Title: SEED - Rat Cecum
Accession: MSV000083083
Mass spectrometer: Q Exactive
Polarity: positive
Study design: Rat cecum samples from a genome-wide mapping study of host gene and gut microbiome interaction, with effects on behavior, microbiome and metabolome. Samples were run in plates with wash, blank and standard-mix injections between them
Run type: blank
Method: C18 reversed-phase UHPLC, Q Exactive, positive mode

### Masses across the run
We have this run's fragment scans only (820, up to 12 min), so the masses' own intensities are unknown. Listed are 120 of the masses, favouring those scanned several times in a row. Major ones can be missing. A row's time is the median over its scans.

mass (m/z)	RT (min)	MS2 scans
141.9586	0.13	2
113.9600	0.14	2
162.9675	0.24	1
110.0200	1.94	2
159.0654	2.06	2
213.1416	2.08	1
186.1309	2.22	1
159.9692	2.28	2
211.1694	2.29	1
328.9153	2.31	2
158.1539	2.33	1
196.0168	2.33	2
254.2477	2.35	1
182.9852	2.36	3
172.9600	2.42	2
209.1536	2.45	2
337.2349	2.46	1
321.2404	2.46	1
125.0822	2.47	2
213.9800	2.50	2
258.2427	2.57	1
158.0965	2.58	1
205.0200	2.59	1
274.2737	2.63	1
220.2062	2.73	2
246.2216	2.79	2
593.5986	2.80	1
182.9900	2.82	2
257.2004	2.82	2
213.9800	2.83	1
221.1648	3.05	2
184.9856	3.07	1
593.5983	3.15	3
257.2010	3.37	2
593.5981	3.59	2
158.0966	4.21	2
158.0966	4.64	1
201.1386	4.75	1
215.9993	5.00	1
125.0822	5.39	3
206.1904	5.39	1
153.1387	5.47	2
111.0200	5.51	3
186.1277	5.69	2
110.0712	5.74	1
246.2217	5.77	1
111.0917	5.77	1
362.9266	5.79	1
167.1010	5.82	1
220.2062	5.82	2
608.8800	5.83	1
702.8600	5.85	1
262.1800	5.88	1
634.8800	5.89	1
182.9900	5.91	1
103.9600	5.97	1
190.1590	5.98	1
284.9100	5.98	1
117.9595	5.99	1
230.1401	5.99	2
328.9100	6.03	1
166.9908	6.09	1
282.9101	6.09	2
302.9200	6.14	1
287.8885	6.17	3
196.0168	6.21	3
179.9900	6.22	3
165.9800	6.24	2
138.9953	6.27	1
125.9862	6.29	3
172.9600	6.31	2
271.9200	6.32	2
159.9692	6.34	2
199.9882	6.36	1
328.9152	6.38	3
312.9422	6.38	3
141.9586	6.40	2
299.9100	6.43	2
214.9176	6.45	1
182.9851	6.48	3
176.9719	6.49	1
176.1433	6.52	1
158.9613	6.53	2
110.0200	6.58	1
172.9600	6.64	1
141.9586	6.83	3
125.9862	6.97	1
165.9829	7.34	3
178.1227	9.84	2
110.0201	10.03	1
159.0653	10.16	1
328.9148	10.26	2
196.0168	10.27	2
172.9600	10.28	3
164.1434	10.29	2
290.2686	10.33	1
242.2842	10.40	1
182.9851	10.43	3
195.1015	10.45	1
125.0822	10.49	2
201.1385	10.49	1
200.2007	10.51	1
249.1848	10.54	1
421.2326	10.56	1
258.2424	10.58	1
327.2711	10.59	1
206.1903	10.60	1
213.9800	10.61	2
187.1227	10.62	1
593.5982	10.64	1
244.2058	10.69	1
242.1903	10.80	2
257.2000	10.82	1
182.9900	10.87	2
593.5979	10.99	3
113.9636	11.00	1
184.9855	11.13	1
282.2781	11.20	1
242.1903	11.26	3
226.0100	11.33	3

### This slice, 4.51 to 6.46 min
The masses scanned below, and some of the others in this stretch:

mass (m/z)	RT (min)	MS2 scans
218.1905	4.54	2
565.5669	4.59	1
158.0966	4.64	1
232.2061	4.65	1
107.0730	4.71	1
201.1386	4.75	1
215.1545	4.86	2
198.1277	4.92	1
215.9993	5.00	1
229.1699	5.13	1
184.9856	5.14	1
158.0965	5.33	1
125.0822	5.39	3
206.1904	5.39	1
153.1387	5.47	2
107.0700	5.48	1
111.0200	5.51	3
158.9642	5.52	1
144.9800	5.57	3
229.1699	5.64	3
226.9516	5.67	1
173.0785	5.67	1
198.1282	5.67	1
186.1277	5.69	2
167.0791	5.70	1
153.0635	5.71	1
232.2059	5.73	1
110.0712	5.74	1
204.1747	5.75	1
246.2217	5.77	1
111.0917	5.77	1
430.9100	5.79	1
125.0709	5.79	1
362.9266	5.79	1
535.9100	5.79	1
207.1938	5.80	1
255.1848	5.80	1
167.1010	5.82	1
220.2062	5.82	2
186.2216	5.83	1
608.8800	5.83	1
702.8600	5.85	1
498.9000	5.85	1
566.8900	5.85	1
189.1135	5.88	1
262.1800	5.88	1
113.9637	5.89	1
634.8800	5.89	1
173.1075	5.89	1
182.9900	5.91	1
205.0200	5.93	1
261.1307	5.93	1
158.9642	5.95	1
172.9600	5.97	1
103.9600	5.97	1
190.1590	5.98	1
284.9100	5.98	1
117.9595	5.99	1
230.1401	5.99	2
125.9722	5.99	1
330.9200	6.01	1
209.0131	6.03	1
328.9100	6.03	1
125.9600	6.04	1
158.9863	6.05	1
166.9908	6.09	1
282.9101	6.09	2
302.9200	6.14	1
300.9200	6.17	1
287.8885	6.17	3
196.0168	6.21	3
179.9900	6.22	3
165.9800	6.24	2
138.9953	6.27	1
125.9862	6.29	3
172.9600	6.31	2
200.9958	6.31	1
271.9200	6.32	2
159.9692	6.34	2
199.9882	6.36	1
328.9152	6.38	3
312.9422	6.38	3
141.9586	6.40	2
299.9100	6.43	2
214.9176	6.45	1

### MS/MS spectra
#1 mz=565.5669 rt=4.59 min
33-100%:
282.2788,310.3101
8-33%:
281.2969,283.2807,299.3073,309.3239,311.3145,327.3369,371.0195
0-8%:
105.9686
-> Best ion formula, uncertain: C36H73N2O2+. The call may need more than this one scan.
Peak assignments: 327.3369 = C20H43N2O+; 310.3101 = C20H40NO+; 282.2788 = C18H36NO+
Chance of each structure for C36H72N2O2 [M+H]+: N-[2-(hexadecanoylamino)ethyl]octadecanamide, CCCCCCCCCCCCCCCCCC(=O)NCCNC(=O)CCCCCCCCCCCCCCC (11%); CCCCCCCCCCCCCCCC(=O)NCCN(CC)C(=O)CCCCCCCCCCCCCCC (in silico) (5%); none of these (84%)

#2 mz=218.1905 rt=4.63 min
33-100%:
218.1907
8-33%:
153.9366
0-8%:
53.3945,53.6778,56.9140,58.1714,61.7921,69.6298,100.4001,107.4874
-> Best ion formula, uncertain: C15H24N+. A better scan would help confirm this.

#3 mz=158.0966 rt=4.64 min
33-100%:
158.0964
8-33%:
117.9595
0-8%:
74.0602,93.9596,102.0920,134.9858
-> Reads as inorganic or metal-containing ion. A better scan would help confirm this.

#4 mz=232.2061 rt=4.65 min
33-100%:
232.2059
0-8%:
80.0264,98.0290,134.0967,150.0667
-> Best ion formula, uncertain: C16H26N+. A better scan would help confirm this.

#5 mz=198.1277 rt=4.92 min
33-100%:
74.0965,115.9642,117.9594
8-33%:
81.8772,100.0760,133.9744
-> Best ion formula, uncertain: C14H16N+. The call may need more than this one scan. Much of the strong signal is not assigned to this ion.

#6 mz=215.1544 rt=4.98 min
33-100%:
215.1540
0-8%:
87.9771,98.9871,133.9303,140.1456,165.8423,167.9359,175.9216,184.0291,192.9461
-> Best ion formula, uncertain: C14H19N2+. This ion alone may not settle the call.

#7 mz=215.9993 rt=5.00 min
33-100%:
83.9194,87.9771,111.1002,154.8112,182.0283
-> Reads as inorganic or metal-containing ion.

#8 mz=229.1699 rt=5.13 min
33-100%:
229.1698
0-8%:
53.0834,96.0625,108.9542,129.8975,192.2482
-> Composition C15H21N2+; not identified further. A better scan would help confirm this.

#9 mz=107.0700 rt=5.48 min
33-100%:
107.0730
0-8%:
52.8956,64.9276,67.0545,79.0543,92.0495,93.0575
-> No annotation.

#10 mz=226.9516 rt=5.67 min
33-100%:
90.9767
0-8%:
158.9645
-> Reads as salt cluster ion.

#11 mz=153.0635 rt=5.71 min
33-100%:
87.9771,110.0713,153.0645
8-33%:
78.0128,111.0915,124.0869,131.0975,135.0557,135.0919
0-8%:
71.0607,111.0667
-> No confident match or formula.

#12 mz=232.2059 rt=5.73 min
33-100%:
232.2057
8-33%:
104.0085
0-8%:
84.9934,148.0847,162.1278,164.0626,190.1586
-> Best ion formula, uncertain: C16H26N+.

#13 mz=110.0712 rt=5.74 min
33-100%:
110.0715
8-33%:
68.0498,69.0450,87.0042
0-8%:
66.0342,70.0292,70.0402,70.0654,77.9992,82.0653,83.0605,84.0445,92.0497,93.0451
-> Precursor loses NH3 to 93.0451, HCN to 83.0605.

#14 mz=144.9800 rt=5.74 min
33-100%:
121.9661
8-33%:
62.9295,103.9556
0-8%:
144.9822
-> Reads as inorganic or metal-containing ion. A better scan would help confirm this.

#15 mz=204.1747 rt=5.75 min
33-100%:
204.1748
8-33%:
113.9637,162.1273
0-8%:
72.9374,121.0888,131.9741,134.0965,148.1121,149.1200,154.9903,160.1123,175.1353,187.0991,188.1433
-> Best ion formula, uncertain: C14H22N+. A better scan would help confirm this.

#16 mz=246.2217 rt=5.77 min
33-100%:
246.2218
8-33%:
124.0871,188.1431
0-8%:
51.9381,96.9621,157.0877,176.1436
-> Best ion formula, uncertain: C17H28N+.

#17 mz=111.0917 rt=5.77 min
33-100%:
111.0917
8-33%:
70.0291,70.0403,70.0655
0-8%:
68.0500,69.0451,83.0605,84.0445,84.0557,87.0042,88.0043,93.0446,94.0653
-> Composition C6H11N2+; not identified further. A better scan would help confirm this.
Peak assignments: 111.0917 = C6H11N2+ precursor; 94.0653 = C6H8N+; 83.0605 = C4H7N2+; 70.0655 = C4H8N+; 69.0451 = C3H5N2+; 68.0500 = C4H6N+

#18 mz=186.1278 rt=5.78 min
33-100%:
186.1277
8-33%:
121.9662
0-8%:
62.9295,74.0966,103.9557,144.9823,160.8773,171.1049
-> Reads as inorganic or metal-containing ion.

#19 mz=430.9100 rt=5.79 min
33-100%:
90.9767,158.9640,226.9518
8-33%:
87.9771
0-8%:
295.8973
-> Reads as salt cluster ion.

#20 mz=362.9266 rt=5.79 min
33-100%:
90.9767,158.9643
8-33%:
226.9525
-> Reads as salt cluster ion.

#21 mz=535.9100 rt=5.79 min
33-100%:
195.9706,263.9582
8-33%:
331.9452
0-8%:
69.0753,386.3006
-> Reads as inorganic or metal-containing ion.

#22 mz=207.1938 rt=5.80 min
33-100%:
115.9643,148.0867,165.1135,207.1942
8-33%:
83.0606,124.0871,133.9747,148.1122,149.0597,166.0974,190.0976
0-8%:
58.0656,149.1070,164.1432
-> Unknown.

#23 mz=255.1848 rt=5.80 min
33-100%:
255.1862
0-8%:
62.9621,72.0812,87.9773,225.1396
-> Best ion formula, uncertain: C17H23N2+.
Peak assignments: 255.1862 = C17H23N2+ precursor; 225.1396 = C15H17N2+; 72.0812 = C4H10N+
Chance of each structure for C17H22N2 [M+H]+: 4,4'-Methylenebis(N,N-dimethylaniline), CN(C)c1ccc(Cc2ccc(N(C)C)cc2)cc1 (35%); none of these (65%)

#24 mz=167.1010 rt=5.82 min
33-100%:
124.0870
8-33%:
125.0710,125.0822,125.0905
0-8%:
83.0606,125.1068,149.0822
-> Ion C8H12N3O+, likely [M+H]+ of C8H11N3O; structure open. What was isolated is the M+1 isotope of that ion.

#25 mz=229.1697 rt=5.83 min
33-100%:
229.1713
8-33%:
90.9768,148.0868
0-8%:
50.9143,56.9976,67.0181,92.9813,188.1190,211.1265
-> Not annotated.

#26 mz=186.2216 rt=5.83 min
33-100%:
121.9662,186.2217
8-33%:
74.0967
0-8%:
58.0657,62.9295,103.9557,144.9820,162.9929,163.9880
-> Best ion formula, uncertain: C12H28N+.

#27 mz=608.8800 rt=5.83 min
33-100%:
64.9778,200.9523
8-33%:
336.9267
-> Reads as inorganic or metal-containing ion.

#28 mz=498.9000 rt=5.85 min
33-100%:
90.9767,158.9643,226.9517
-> Reads as salt cluster ion.

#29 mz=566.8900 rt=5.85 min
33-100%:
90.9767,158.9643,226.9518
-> Reads as salt cluster ion.

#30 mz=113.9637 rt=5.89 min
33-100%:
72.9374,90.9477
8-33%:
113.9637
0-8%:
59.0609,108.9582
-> Reads as iron adduct ion (FeC2H4NO+).

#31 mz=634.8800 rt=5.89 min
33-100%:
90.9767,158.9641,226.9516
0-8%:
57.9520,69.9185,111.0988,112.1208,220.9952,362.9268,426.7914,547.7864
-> Reads as salt cluster ion.

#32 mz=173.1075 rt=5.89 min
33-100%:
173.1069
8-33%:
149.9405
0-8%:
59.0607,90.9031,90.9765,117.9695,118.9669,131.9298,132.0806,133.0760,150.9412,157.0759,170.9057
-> Reads as inorganic or metal-containing ion.

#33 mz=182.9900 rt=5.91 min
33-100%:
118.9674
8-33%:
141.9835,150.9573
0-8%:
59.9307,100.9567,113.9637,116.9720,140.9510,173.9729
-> Reads as inorganic or metal-containing ion.

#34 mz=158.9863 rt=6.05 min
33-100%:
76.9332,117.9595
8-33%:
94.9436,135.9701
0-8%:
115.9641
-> Reads as inorganic or metal-containing ion.

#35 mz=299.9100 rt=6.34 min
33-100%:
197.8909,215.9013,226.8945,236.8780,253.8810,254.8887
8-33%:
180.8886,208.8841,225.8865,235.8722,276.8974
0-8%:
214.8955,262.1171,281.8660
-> Reads as inorganic or metal-containing ion.

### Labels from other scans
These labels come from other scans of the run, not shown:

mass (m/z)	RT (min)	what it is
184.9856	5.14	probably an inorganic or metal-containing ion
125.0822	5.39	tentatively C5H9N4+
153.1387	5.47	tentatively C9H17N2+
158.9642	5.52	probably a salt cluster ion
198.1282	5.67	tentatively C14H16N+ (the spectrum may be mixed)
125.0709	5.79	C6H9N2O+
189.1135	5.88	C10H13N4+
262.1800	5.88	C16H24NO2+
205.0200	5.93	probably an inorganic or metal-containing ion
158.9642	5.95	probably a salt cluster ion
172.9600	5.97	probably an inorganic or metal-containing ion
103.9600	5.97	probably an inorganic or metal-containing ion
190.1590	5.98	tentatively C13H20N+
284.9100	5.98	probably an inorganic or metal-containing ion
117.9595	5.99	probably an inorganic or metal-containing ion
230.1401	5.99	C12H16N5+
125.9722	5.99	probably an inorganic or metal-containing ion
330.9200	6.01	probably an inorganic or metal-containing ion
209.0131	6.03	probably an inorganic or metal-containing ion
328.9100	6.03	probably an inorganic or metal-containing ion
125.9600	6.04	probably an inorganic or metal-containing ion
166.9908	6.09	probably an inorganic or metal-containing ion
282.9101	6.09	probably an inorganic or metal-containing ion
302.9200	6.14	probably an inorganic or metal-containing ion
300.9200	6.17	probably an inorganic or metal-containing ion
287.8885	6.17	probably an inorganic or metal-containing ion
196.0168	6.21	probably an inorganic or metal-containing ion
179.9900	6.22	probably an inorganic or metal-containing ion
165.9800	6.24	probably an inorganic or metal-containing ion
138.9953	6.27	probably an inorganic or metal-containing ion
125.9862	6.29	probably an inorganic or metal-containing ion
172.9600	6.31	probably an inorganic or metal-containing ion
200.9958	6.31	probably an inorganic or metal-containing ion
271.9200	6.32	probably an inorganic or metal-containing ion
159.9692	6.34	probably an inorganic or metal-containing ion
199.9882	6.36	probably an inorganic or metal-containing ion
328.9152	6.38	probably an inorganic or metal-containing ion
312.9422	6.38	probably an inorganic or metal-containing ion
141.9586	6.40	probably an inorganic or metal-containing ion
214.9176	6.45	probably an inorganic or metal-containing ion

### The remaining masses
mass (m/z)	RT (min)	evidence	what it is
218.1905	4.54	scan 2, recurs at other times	tentatively C15H24N+ (perhaps background, or a peak's tail)
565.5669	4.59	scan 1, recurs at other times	tentatively C36H73N2O2+ (perhaps background, or a peak's tail)
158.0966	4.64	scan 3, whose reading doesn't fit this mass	unlabelled
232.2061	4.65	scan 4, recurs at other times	tentatively C16H26N+ (perhaps background, or a peak's tail)
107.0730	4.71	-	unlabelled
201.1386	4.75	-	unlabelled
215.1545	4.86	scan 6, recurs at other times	tentatively C14H19N2+ (perhaps background, or a peak's tail)
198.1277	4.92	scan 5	tentatively C14H16N+ (the spectrum may be mixed)
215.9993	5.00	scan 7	probably an inorganic or metal-containing ion
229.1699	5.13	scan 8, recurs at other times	probably C15H21N2+ (perhaps background, or a peak's tail)
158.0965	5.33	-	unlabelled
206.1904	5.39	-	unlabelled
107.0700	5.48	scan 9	unlabelled
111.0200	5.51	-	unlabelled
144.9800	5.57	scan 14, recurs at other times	probably an inorganic or metal-containing ion (perhaps background, or a peak's tail)
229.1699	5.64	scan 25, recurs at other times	unlabelled (perhaps background, or a peak's tail)
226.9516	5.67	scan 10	probably a salt cluster ion
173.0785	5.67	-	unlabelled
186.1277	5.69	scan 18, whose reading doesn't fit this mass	unlabelled
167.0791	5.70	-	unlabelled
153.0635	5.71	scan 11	unlabelled
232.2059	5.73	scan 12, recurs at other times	tentatively C16H26N+ (perhaps background, or a peak's tail)
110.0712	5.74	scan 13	unlabelled
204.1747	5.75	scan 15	tentatively C14H22N+
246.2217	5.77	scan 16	tentatively C17H28N+
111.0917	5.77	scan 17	probably C6H11N2+
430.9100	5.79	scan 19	probably a salt cluster ion
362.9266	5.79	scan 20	probably a salt cluster ion
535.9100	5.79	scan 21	probably an inorganic or metal-containing ion
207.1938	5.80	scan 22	unlabelled
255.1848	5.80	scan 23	tentatively C17H23N2+
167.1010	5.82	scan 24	perhaps an isotope peak of C8H12N3O+
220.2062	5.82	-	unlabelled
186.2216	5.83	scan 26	tentatively C12H28N+
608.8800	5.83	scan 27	probably an inorganic or metal-containing ion
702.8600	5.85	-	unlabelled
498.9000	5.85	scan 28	probably a salt cluster ion
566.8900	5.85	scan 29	probably a salt cluster ion
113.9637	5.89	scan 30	probably an iron adduct ion
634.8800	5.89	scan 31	probably a salt cluster ion
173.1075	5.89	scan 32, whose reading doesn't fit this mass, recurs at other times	unlabelled (perhaps background, or a peak's tail)
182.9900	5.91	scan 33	probably an inorganic or metal-containing ion
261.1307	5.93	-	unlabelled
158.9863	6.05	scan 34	probably an inorganic or metal-containing ion
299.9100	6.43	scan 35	probably an inorganic or metal-containing ion